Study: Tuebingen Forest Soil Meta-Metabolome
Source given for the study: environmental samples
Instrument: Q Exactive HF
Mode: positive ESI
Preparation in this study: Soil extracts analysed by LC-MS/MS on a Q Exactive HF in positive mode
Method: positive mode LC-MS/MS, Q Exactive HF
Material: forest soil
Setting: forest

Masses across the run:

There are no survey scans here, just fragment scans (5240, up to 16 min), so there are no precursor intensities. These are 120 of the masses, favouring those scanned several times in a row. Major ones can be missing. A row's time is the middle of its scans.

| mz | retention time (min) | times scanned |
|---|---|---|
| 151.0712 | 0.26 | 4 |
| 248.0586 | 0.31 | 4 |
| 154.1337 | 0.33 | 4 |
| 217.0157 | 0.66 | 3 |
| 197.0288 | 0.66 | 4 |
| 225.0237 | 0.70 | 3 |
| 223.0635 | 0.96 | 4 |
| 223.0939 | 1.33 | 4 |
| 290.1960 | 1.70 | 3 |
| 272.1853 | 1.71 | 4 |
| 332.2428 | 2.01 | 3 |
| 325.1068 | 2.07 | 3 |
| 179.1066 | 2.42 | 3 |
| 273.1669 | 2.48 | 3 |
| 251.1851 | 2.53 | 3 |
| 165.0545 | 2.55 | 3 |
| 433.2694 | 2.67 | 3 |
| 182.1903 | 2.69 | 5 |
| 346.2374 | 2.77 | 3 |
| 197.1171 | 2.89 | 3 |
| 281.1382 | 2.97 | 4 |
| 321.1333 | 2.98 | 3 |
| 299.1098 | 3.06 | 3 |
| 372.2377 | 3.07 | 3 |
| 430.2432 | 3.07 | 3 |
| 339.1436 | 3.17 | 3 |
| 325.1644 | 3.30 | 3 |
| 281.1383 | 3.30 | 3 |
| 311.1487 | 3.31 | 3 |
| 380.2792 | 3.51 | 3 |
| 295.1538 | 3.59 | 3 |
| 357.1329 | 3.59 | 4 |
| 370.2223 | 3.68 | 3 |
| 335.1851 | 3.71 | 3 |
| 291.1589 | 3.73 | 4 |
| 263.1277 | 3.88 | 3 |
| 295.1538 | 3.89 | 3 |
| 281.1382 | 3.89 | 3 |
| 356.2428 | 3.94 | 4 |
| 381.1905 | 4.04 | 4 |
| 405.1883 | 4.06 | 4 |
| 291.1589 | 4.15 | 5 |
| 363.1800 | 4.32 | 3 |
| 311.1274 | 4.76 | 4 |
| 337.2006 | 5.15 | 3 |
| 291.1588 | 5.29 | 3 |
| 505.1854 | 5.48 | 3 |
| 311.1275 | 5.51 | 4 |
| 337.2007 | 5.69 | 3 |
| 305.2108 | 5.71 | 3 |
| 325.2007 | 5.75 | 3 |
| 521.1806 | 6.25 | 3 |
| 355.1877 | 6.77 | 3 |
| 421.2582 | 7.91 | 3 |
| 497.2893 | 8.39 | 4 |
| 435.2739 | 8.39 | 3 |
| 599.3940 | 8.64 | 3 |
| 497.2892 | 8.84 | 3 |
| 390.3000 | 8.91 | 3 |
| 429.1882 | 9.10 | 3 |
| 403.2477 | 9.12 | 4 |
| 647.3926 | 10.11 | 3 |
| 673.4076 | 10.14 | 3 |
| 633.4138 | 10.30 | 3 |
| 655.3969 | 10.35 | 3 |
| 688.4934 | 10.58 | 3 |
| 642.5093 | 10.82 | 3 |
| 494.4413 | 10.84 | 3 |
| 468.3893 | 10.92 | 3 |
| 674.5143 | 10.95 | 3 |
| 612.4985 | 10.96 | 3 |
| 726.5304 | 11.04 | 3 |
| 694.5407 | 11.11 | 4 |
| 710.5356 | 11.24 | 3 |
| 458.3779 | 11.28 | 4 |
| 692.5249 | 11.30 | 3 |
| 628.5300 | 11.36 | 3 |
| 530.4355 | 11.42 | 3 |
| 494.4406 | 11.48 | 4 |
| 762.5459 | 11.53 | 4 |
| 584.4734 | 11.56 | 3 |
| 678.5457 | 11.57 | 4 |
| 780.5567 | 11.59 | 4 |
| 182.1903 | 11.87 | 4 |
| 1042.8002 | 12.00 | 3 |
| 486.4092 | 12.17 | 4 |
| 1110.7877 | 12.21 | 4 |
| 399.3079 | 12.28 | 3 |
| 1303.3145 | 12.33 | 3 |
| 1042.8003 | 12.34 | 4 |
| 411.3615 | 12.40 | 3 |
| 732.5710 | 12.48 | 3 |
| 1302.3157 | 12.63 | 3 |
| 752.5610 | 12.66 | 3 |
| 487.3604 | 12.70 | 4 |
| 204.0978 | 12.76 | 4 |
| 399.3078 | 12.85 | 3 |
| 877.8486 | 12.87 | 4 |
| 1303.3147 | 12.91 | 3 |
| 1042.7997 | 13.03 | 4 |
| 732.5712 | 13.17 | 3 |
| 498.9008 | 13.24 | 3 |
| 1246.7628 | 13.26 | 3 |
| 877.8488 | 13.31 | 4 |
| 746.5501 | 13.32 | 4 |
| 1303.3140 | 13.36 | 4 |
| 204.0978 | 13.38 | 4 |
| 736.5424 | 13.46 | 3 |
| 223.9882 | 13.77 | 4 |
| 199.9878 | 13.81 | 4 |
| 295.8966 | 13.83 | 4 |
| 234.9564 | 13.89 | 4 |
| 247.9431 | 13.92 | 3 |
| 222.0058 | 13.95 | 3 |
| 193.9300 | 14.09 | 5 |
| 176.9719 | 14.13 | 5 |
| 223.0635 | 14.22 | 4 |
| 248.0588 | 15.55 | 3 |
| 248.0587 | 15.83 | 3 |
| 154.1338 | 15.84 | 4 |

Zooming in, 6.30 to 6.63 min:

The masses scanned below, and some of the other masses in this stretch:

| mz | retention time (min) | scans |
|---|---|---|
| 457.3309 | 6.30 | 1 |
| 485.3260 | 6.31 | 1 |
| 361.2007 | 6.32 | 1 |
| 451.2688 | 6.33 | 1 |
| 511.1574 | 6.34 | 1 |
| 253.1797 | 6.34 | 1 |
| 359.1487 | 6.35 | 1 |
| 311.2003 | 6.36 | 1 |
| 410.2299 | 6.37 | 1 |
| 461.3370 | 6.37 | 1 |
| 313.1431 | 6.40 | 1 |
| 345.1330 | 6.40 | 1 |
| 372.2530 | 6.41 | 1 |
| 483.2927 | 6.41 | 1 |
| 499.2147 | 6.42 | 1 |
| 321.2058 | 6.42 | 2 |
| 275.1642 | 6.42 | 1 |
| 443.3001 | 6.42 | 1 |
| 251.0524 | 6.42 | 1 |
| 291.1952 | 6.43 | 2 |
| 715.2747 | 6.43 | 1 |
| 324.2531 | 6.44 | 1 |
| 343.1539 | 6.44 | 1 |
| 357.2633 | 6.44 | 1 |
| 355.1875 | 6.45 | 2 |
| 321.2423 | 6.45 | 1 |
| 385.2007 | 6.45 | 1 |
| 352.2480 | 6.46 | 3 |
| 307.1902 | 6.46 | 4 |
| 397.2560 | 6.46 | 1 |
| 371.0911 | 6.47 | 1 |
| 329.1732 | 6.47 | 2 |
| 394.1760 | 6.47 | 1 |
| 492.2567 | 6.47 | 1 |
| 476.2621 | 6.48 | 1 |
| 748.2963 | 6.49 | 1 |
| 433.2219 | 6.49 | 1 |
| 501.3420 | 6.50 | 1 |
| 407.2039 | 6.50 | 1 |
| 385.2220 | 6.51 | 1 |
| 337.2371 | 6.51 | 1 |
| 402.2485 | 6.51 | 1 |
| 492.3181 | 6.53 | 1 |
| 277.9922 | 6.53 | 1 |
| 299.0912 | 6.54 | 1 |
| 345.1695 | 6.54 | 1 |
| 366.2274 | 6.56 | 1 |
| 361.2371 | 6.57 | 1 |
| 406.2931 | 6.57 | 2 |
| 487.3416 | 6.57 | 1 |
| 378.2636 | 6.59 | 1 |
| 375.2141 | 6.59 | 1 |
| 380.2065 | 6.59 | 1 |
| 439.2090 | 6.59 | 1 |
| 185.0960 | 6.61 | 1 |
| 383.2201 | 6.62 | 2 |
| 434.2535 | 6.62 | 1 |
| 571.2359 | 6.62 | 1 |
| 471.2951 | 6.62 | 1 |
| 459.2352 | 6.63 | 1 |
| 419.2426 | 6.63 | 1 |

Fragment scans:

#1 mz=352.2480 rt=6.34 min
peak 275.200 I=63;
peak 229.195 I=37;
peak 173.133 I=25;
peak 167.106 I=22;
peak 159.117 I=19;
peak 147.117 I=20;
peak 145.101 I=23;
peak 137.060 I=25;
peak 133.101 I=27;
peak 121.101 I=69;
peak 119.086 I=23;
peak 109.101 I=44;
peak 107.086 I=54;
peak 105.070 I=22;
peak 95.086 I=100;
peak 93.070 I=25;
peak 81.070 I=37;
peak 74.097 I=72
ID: Composition C20H34NO4+; not identified further.
Assigned peaks: m/z 275.200 C18H27O2+ (C2H7NO2 lost) | m/z 229.195 C17H25+ | m/z 167.106 C10H15O2+ | m/z 137.060 C8H9O2+ | m/z 119.086 C9H11+ | m/z 109.101 C8H13+ | m/z 107.086 C8H11+ | m/z 105.070 C8H9+ | m/z 95.086 C7H11+ | m/z 93.070 C7H9+ | m/z 81.070 C6H9+

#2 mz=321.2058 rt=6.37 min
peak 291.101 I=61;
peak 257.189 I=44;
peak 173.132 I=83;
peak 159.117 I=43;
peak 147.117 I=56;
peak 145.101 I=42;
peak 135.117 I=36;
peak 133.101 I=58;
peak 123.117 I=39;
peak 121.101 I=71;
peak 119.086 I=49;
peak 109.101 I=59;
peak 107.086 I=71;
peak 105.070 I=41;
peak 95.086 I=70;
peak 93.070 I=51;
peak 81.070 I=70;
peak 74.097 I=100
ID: Likely formula C19H28O4 ([M+H]+, ion C19H29O4+).
Candidates for C19H28O4 [M+H]+, with the chance of each: CC1(C(=O)O)CCCC2(C)C3CCC4(O)CC3(CCC12)CC4=O (10%) | 3-HYDROXY-4-(SUCCIN-2-YL)-CARYOLANE delta-LACTONE, CC12CCC3C(CC3(C)C)C3(C1)OC(=O)CC(C(=O)O)C3CC2 (3%) | CC1(C(=O)O)CCCC2(C)C3CCC4CC3(CCC12)CC(=O)O4 (3%) | none of these (84%)
Assigned peaks: m/z 123.117 C9H15+ | m/z 119.086 C9H11+ | m/z 109.101 C8H13+ | m/z 107.086 C8H11+ | m/z 105.070 C8H9+ | m/z 95.086 C7H11+ | m/z 93.070 C7H9+ | m/z 81.070 C6H9+

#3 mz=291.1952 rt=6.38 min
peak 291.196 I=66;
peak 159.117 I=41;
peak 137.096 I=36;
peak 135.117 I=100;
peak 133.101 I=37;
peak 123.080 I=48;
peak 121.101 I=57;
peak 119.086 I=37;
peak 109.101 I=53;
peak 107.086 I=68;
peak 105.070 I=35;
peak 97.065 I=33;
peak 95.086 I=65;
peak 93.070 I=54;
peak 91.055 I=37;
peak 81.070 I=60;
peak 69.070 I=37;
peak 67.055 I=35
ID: Composition C18H27O3+; not identified further.
Assigned peaks: m/z 291.196 C18H27O3+ (precursor) | m/z 137.096 C9H13O+ | m/z 123.080 C8H11O+ | m/z 119.086 C9H11+ | m/z 109.101 C8H13+ | m/z 107.086 C8H11+ | m/z 105.070 C8H9+ | m/z 97.065 C6H9O+ | m/z 95.086 C7H11+ | m/z 93.070 C7H9+ | m/z 91.055 C7H7+ | m/z 81.070 C6H9+ | m/z 69.070 C5H9+ | m/z 67.055 C5H7+

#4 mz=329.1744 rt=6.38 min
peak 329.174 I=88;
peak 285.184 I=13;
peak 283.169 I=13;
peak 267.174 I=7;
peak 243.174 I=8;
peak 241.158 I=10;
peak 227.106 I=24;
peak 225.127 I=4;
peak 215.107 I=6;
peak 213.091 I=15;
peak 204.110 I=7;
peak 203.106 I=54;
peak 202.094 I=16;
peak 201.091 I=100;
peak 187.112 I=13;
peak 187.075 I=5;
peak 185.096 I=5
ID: Composition C20H25O4+; not identified further.
Assigned peaks: m/z 329.174 C20H25O4+ (precursor) | m/z 285.184 C19H25O2+ (CO2 lost) | m/z 283.169 C19H23O2+ (CH2O2 lost) | m/z 243.174 C17H23O+ (C3H2O3 lost) | m/z 241.158 C17H21O+ (C3H4O3 lost) | m/z 227.106 C15H15O2+ | m/z 225.127 C16H17O+ | m/z 215.107 C14H15O2+ | m/z 213.091 C14H13O2+ | m/z 203.106 C13H15O2+ | m/z 201.091 C13H13O2+ | m/z 187.112 C13H15O+ | m/z 187.075 C12H11O2+ | m/z 185.096 C13H13O+

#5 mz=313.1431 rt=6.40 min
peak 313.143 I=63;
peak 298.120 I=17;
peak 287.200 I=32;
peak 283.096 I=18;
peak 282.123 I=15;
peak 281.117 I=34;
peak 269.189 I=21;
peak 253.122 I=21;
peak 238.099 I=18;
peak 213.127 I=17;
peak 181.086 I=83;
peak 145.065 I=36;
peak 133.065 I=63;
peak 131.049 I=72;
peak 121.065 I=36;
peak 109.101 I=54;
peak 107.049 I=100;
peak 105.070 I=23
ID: Composition C19H21O4+; not identified further.
Assigned peaks: m/z 313.143 C19H21O4+ (precursor) | m/z 298.120 C18H18O4+• | m/z 283.096 C17H15O4+ (C2H6 lost) | m/z 281.117 C18H17O3+ (CH4O lost) | m/z 253.122 C17H17O2+ (C2H4O2 lost) | m/z 238.099 C16H14O2+• | m/z 213.127 C15H17O+ | m/z 181.086 C10H13O3+ | m/z 145.065 C10H9O+ | m/z 133.065 C9H9O+ | m/z 131.049 C9H7O+ | m/z 121.065 C8H9O+ | m/z 109.101 C8H13+ | m/z 107.049 C7H7O+ | m/z 105.070 C8H9+

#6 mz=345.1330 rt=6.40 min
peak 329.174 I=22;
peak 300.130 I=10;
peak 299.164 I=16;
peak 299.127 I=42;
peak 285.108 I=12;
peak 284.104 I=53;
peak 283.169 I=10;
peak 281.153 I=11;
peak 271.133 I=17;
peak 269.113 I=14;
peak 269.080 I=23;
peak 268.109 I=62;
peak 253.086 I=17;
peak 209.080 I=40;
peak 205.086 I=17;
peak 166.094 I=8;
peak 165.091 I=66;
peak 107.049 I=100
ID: Likely formula C19H20O6 ([M+H]+, ion C19H21O6+).
Assigned peaks: m/z 284.104 C17H16O4+• | m/z 271.133 C17H19O3+ (C2H2O3 lost) | m/z 269.080 C16H13O4+ (C3H8O2 lost) | m/z 268.109 C17H16O3+• | m/z 253.086 C16H13O3+ (C3H8O3 lost) | m/z 209.080 C11H13O4+ | m/z 205.086 C12H13O3+ | m/z 165.091 C10H13O2+ | m/z 107.049 C7H7O+

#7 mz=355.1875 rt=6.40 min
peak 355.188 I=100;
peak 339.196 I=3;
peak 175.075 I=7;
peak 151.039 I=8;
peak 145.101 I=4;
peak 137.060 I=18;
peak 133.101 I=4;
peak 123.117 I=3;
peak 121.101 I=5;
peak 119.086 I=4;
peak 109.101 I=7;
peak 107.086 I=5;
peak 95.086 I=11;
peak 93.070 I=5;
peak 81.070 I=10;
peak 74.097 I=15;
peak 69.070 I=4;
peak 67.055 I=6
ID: Likely formula C20H28O4 ([M+Na]+, ion C20H28NaO4+).
Assigned peaks: m/z 355.188 C20H28NaO4+ (precursor) | m/z 175.075 C11H11O2+ | m/z 151.039 C8H7O3+ | m/z 137.060 C8H9O2+ | m/z 123.117 C9H15+ | m/z 119.086 C9H11+ | m/z 109.101 C8H13+ | m/z 107.086 C8H11+ | m/z 95.086 C7H11+ | m/z 93.070 C7H9+ | m/z 81.070 C6H9+ | m/z 69.070 C5H9+ | m/z 67.055 C5H7+

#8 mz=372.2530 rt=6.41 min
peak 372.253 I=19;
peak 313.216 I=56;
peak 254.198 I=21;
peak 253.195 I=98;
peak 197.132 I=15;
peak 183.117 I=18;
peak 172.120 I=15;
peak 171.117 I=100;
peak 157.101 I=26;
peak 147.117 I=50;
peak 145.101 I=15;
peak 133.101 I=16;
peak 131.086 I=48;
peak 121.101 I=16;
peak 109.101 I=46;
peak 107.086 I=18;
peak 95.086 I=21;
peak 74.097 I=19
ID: Likely formula C23H33NO3 ([M+H]+, ion C23H34NO3+).
Assigned peaks: m/z 372.253 C23H34NO3+ (precursor) | m/z 313.216 C21H29O2+ (C2H5NO lost) | m/z 253.195 C19H25+ | m/z 197.132 C15H17+ | m/z 183.117 C14H15+ | m/z 109.101 C8H13+ | m/z 107.086 C8H11+ | m/z 95.086 C7H11+ | m/z 74.097 C4H12N+

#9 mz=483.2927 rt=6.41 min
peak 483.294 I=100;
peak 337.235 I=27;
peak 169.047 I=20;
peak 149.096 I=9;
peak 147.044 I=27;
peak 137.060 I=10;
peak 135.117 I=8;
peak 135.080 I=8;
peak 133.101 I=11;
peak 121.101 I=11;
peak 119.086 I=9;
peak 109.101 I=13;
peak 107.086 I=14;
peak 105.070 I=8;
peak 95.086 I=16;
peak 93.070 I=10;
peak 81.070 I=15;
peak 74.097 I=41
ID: Precursor loses C6H10O4 to 337.235. Low-mass fragments fit 135.080 C9H11O+, 119.086 C9H11+, 109.101 C8H13+, 107.086 C8H11+, 105.070 C8H9+, 95.086 C7H11+, 93.070 C7H9+, 81.070 C6H9+. Formula: undetermined. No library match.

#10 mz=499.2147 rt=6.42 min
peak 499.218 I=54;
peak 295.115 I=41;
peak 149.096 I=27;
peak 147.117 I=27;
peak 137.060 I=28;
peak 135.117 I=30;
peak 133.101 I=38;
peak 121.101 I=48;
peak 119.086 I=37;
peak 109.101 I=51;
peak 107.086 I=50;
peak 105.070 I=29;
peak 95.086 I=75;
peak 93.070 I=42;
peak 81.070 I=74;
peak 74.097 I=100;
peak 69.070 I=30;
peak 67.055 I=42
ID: Low-mass fragments fit 119.086 C9H11+, 109.101 C8H13+, 107.086 C8H11+, 105.070 C8H9+, 95.086 C7H11+, 93.070 C7H9+. Formula: undetermined. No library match.

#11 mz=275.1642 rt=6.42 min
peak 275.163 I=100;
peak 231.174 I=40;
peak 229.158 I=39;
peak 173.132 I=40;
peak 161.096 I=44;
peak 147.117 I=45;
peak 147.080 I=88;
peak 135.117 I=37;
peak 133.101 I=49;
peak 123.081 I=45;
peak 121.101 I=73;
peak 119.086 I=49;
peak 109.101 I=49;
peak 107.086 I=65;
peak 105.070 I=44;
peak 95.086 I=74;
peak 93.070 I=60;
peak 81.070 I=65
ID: Level 3: related to the [M+H]+ ion of 7-ethenyl-1,4a,7-trimethyl-6-oxo-2,3,4,8,8a,9,10,10a-octahydrophenanthrene-1-carboxylic acid, C=CC1(C)CC2CCC3C(C)(C(=O)O)CCCC3(C)C2=CC1=O, with -C3H6 (-42.0470 Da). (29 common, 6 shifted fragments) So [M+H]+ of C17H22O3. The link is tentative.
Assigned peaks: m/z 275.163 C17H23O3+ (precursor) | m/z 161.096 C11H13O+ | m/z 123.081 C8H11O+ | m/z 119.086 C9H11+ | m/z 109.101 C8H13+ | m/z 107.086 C8H11+ | m/z 105.070 C8H9+ | m/z 95.086 C7H11+ | m/z 93.070 C7H9+ | m/z 81.070 C6H9+

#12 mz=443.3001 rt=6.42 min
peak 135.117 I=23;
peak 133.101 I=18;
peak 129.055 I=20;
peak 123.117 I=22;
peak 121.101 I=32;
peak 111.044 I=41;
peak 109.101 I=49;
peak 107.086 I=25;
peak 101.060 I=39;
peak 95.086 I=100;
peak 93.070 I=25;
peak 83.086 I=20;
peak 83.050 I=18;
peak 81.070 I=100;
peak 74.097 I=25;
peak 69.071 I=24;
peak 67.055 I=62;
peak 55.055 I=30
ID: Low-mass fragments fit 129.055 C6H9O3+, 123.117 C9H15+, 111.044 C6H7O2+, 109.101 C8H13+, 107.086 C8H11+, 101.060 C5H9O2+, 95.086 C7H11+, 93.070 C7H9+, 83.086 C6H11+, 83.050 C5H7O+, 81.070 C6H9+. Formula: undetermined. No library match.

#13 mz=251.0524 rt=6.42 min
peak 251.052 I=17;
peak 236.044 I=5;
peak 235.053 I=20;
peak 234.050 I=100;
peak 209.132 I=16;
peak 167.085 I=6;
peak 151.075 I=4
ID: Tentative composition C10H12NaO6+.
Assigned peaks: m/z 251.052 C10H12NaO6+ (precursor) | m/z 234.050 C10H11NaO5+•

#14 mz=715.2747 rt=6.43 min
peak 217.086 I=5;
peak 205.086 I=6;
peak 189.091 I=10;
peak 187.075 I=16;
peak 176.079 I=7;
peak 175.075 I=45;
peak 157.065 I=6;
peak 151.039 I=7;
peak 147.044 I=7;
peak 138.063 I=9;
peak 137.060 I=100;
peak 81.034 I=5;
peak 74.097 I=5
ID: Composition C40H43O12+; not identified further.
Assigned peaks: m/z 217.086 C13H13O3+ | m/z 205.086 C12H13O3+ | m/z 189.091 C12H13O2+ | m/z 187.075 C12H11O2+ | m/z 175.075 C11H11O2+ | m/z 157.065 C11H9O+ | m/z 151.039 C8H7O3+ | m/z 147.044 C9H7O2+ | m/z 137.060 C8H9O2+ | m/z 81.034 C5H5O+

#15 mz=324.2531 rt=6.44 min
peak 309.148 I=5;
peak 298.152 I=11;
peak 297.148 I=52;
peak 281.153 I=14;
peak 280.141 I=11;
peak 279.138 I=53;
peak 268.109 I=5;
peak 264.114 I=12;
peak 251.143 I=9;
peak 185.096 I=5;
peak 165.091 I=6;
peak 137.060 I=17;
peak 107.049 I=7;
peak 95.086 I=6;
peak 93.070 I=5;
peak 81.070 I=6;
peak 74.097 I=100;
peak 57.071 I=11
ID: Tentative composition C19H34NO3+. Some main peaks are unassigned, so the spectrum may be mixed.

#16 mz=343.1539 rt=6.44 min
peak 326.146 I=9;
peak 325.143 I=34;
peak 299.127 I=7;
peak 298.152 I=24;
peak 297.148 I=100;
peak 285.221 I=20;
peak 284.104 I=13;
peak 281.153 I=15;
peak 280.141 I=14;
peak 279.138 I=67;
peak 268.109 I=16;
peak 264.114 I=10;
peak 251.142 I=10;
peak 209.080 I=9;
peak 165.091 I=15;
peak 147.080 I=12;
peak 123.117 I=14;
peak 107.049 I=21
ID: Composition C20H23O5+; not identified further.
Assigned peaks: m/z 325.143 C20H21O4+ (H2O lost) | m/z 299.127 C18H19O4+ (C2H4O lost) | m/z 297.148 C19H21O3+ (CH2O2 lost) | m/z 284.104 C17H16O4+• | m/z 281.153 C19H21O2+ (CH2O3 lost) | m/z 279.138 C19H19O2+ (CH2O2 + H2O lost) | m/z 268.109 C17H16O3+• | m/z 264.114 C18H16O2+• | m/z 165.091 C10H13O2+ | m/z 123.117 C9H15+ | m/z 107.049 C7H7O+

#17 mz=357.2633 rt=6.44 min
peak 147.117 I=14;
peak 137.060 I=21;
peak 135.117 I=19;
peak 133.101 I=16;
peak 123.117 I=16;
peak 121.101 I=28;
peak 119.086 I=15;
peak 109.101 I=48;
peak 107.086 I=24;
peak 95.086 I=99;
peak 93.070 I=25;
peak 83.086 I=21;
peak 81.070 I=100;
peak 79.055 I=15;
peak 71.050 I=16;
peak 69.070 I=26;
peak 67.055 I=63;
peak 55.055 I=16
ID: Likely formula C20H36O5 ([M+H]+, ion C20H37O5+).
Assigned peaks: m/z 137.060 C8H9O2+ | m/z 123.117 C9H15+ | m/z 119.086 C9H11+ | m/z 109.101 C8H13+ | m/z 107.086 C8H11+ | m/z 95.086 C7H11+ | m/z 93.070 C7H9+ | m/z 83.086 C6H11+ | m/z 81.070 C6H9+ | m/z 79.055 C6H7+ | m/z 71.050 C4H7O+ | m/z 69.070 C5H9+ | m/z 67.055 C5H7+ | m/z 55.055 C4H7+

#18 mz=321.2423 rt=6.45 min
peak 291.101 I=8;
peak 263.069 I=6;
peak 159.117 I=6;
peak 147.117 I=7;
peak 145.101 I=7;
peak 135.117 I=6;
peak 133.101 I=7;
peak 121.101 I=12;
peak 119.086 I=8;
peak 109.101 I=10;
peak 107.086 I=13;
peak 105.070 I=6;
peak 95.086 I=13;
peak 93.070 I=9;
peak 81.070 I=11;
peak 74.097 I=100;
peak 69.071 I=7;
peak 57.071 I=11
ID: Likely formula C20H32O3 ([M+H]+, ion C20H33O3+). Some main peaks are unassigned, so the spectrum may be mixed.

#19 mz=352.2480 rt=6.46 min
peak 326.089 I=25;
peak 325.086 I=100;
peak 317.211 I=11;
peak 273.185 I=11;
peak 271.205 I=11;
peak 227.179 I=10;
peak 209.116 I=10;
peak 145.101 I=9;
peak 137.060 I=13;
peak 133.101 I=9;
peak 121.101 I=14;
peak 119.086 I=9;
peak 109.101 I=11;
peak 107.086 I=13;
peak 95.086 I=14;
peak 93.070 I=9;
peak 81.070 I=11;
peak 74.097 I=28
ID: Tentative composition C20H34NO4+.

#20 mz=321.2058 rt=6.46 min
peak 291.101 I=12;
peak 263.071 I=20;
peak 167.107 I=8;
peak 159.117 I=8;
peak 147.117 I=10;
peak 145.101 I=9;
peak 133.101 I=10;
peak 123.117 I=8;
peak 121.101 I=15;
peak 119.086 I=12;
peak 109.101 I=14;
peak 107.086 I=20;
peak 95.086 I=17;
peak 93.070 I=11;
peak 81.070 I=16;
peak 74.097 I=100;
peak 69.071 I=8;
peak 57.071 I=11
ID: Likely formula C19H28O4 ([M+H]+, ion C19H29O4+). Some main peaks are unassigned, so the spectrum may be mixed.

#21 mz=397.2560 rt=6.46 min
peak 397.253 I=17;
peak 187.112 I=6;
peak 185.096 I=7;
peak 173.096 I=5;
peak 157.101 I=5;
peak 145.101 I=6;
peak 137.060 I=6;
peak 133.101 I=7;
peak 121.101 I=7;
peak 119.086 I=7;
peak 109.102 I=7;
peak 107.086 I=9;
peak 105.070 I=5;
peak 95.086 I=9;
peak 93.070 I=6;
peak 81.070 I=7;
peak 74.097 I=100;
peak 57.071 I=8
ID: Tentative composition C20H38NaO6+. Another ion of the same compound would help confirm this. Some main peaks are unassigned, so the spectrum may be mixed.

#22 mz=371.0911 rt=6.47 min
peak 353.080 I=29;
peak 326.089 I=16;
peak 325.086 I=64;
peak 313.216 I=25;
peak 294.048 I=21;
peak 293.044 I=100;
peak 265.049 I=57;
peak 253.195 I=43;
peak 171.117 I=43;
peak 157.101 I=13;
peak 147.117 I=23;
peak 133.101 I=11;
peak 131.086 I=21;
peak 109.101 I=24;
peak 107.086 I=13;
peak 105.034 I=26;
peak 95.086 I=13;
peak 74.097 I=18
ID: Composition C23H15O5+; not identified further.

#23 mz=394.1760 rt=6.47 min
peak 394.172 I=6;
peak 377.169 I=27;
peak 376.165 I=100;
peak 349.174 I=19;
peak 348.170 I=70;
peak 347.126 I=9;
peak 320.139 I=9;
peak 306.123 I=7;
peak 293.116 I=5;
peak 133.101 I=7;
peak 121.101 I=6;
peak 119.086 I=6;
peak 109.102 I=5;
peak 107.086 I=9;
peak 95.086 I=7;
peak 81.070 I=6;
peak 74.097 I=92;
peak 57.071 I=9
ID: Likely formula C22H23N3O4 ([M+H]+, ion C22H24N3O4+).
Assigned peaks: m/z 376.165 C22H22N3O3+ (H2O lost) | m/z 348.170 C21H22N3O2+ (CH2O2 lost) | m/z 320.139 C19H18N3O2+ (C3H6O2 lost) | m/z 306.123 C18H16N3O2+ (C4H8O2 lost) | m/z 119.086 C9H11+ | m/z 109.102 C8H13+ | m/z 107.086 C8H11+ | m/z 95.086 C7H11+ | m/z 81.070 C6H9+ | m/z 74.097 C4H12N+ | m/z 57.071 C4H9+

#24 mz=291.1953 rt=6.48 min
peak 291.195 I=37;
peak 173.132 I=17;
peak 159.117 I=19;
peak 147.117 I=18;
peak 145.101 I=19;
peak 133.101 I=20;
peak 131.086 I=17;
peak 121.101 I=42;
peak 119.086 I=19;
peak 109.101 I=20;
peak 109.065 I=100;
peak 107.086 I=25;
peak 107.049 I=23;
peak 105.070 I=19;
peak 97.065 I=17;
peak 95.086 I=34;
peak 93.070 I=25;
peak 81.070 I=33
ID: Composition C18H27O3+; not identified further. This scan alone may not settle the call.
Assigned peaks: m/z 291.195 C18H27O3+ (precursor) | m/z 119.086 C9H11+ | m/z 109.101 C8H13+ | m/z 109.065 C7H9O+ | m/z 107.086 C8H11+ | m/z 107.049 C7H7O+ | m/z 105.070 C8H9+ | m/z 97.065 C6H9O+ | m/z 95.086 C7H11+ | m/z 93.070 C7H9+ | m/z 81.070 C6H9+

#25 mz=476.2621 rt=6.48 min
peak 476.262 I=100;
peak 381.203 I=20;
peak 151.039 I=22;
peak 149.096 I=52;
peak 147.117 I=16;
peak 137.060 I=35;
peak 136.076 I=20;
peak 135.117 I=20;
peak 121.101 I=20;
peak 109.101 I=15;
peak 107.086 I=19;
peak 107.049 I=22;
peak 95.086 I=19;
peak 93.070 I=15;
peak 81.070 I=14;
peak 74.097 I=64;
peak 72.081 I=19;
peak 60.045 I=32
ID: Low-mass fragments fit 151.039 C8H7O3+, 137.060 C8H9O2+, 136.076 C8H10NO+, 109.101 C8H13+, 107.086 C8H11+, 107.049 C7H7O+, 95.086 C7H11+, 93.070 C7H9+, 81.070 C6H9+. Formula: undetermined. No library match.

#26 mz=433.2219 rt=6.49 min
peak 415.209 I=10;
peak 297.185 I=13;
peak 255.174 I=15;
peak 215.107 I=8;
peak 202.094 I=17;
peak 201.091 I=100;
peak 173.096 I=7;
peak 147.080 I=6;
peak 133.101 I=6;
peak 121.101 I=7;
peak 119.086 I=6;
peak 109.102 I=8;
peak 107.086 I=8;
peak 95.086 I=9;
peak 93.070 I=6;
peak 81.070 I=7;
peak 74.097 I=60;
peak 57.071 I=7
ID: Likely formula C24H32O7 ([M+H]+, ion C24H33O7+).
Assigned peaks: m/z 297.185 C20H25O2+ | m/z 255.174 C18H23O+ | m/z 215.107 C14H15O2+ | m/z 201.091 C13H13O2+ | m/z 173.096 C12H13O+ | m/z 119.086 C9H11+ | m/z 109.102 C8H13+ | m/z 107.086 C8H11+ | m/z 95.086 C7H11+ | m/z 93.070 C7H9+ | m/z 81.070 C6H9+ | m/z 57.071 C4H9+

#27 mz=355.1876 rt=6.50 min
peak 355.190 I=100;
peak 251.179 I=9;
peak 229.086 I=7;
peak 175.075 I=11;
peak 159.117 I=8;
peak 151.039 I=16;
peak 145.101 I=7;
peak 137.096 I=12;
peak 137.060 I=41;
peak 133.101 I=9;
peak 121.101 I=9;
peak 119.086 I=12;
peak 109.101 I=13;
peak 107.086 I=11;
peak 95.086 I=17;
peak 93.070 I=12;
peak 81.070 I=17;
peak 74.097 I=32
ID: Likely formula C20H28O4 ([M+Na]+, ion C20H28NaO4+).
Assigned peaks: m/z 355.190 C20H28NaO4+ (precursor) | m/z 251.179 C19H23+ | m/z 229.086 C14H13O3+ | m/z 175.075 C11H11O2+ | m/z 151.039 C8H7O3+ | m/z 137.096 C9H13O+ | m/z 137.060 C8H9O2+ | m/z 119.086 C9H11+ | m/z 109.101 C8H13+ | m/z 107.086 C8H11+ | m/z 95.086 C7H11+ | m/z 93.070 C7H9+ | m/z 81.070 C6H9+

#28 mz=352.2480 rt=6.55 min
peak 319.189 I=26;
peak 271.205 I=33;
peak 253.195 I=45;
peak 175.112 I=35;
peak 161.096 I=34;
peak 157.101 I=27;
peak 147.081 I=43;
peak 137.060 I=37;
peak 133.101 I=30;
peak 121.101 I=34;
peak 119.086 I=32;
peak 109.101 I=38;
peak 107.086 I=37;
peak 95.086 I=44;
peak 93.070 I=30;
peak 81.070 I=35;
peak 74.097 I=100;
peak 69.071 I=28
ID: Composition C20H34NO4+; not identified further.
Assigned peaks: m/z 271.205 C19H27O+ | m/z 253.195 C19H25+ | m/z 175.112 C12H15O+ | m/z 161.096 C11H13O+ | m/z 137.060 C8H9O2+ | m/z 119.086 C9H11+ | m/z 109.101 C8H13+ | m/z 107.086 C8H11+ | m/z 95.086 C7H11+ | m/z 93.070 C7H9+ | m/z 81.070 C6H9+ | m/z 69.071 C5H9+

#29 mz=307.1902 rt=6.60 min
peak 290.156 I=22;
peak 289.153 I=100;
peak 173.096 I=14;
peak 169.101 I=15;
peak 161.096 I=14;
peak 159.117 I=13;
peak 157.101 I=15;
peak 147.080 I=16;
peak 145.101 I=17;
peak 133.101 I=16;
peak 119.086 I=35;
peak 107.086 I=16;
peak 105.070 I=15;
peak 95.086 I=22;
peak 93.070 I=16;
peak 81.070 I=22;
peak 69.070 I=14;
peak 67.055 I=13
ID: Composition C18H27O4+; not identified further.
Candidates for C18H26O4 [M+H]+, with the chance of each: CCC1C=CC(=O)C1C=CC(O)CC=CCCCCC(=O)O (7%) | CCC1C(=O)C=CC1C=CC(O)CC=CCCCCC(=O)O (6%) | CCC=CCC1C(=O)C=CC1C=CC(O)CCCCC(=O)O (6%) | CCC=CCC(O)C=CC1C=CC(=O)C1CCCCC(=O)O (5%) | CCC=CCC1=C(C=CC(O)CCCCC(=O)O)C(=O)CC1 (3%) | none of these (73%)
Assigned peaks: m/z 173.096 C12H13O+ | m/z 161.096 C11H13O+ | m/z 119.086 C9H11+ | m/z 107.086 C8H11+ | m/z 105.070 C8H9+ | m/z 95.086 C7H11+ | m/z 93.070 C7H9+ | m/z 81.070 C6H9+ | m/z 69.070 C5H9+ | m/z 67.055 C5H7+

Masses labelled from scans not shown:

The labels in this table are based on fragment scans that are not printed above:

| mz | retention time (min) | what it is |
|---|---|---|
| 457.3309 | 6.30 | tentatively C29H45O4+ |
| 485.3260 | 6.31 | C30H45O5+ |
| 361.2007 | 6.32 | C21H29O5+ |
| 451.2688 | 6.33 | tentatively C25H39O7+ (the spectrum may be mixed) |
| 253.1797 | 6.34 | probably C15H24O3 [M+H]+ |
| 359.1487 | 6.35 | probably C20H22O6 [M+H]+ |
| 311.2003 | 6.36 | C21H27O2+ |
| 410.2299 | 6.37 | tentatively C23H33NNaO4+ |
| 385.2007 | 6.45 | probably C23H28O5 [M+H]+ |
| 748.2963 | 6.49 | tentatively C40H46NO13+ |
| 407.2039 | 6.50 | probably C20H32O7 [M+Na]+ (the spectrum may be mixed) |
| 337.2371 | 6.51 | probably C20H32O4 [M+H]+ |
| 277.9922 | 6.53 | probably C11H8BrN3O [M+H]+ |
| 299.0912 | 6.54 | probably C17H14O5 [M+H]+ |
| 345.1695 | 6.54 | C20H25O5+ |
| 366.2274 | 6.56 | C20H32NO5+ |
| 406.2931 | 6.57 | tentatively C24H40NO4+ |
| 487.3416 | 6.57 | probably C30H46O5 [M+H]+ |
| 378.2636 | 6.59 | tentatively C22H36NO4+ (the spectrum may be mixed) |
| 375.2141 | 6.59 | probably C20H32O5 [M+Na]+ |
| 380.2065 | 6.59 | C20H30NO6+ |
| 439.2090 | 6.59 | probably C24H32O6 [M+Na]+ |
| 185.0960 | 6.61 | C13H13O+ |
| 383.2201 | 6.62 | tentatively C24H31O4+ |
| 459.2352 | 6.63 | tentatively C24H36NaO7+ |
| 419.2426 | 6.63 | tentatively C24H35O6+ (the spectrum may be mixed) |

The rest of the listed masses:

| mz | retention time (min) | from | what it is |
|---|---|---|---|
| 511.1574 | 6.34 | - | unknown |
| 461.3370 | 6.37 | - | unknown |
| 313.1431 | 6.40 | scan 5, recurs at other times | C19H21O4+ (perhaps background, or a peak's tail) |
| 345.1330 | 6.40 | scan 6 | probably C19H20O6 [M+H]+ |
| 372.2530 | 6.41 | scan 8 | probably C23H33NO3 [M+H]+ |
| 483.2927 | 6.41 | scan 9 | unknown |
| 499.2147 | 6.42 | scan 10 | unknown |
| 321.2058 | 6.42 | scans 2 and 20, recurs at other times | probably C19H28O4 [M+H]+ (perhaps background, or a peak's tail) |
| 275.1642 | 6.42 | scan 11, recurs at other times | probably C17H22O3 [M+H]+ (perhaps background, or a peak's tail) |
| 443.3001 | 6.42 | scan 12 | unknown |
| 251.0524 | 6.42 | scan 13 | tentatively C10H12NaO6+ |
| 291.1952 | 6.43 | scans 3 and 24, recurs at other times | C18H27O3+ (perhaps background, or a peak's tail) |
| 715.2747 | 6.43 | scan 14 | C40H43O12+ |
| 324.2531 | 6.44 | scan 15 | tentatively C19H34NO3+ (the spectrum may be mixed) |
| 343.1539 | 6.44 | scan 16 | C20H23O5+ |
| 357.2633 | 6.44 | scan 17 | probably C20H36O5 [M+H]+ |
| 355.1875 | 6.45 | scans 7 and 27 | probably C20H28O4 [M+Na]+ |
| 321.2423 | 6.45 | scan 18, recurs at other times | probably C20H32O3 [M+H]+ (the spectrum may be mixed) (perhaps background, or a peak's tail) |
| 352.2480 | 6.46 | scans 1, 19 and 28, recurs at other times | C20H34NO4+ (perhaps background, or a peak's tail) |
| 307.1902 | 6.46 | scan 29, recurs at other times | C18H27O4+ (perhaps background, or a peak's tail) |
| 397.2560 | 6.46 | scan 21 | tentatively C20H38NaO6+ (the spectrum may be mixed) |
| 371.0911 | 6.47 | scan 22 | probably C23H15O5+ |
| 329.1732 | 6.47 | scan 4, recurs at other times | C20H25O4+ (perhaps background, or a peak's tail) |
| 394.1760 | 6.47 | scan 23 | probably C22H23N3O4 [M+H]+ |
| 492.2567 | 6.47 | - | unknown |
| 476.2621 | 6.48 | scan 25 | unknown |
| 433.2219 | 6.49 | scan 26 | probably C24H32O7 [M+H]+ |
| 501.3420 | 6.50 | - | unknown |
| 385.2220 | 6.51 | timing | probably [M+H]+ of the molecule that gives 407.2039 (C20H32O7) |
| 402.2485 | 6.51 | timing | probably [M+NH4]+ of the molecule that gives 407.2039 (C20H32O7) |
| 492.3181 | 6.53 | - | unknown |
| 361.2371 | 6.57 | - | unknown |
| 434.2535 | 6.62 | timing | probably [M+NH4]+ of the molecule that gives 439.2090 (C24H32O6) |
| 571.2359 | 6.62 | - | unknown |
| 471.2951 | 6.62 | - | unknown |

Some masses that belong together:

- At 6.50 min, 3 masses probably come from one molecule, C20H32O7: 407.2039 [M+Na]+, 385.2220 [M+H]+ and 402.2485 [M+NH4]+.
- At 6.59 min, 2 masses probably come from one molecule, C24H32O6: 439.2090 [M+Na]+ and 434.2535 [M+NH4]+.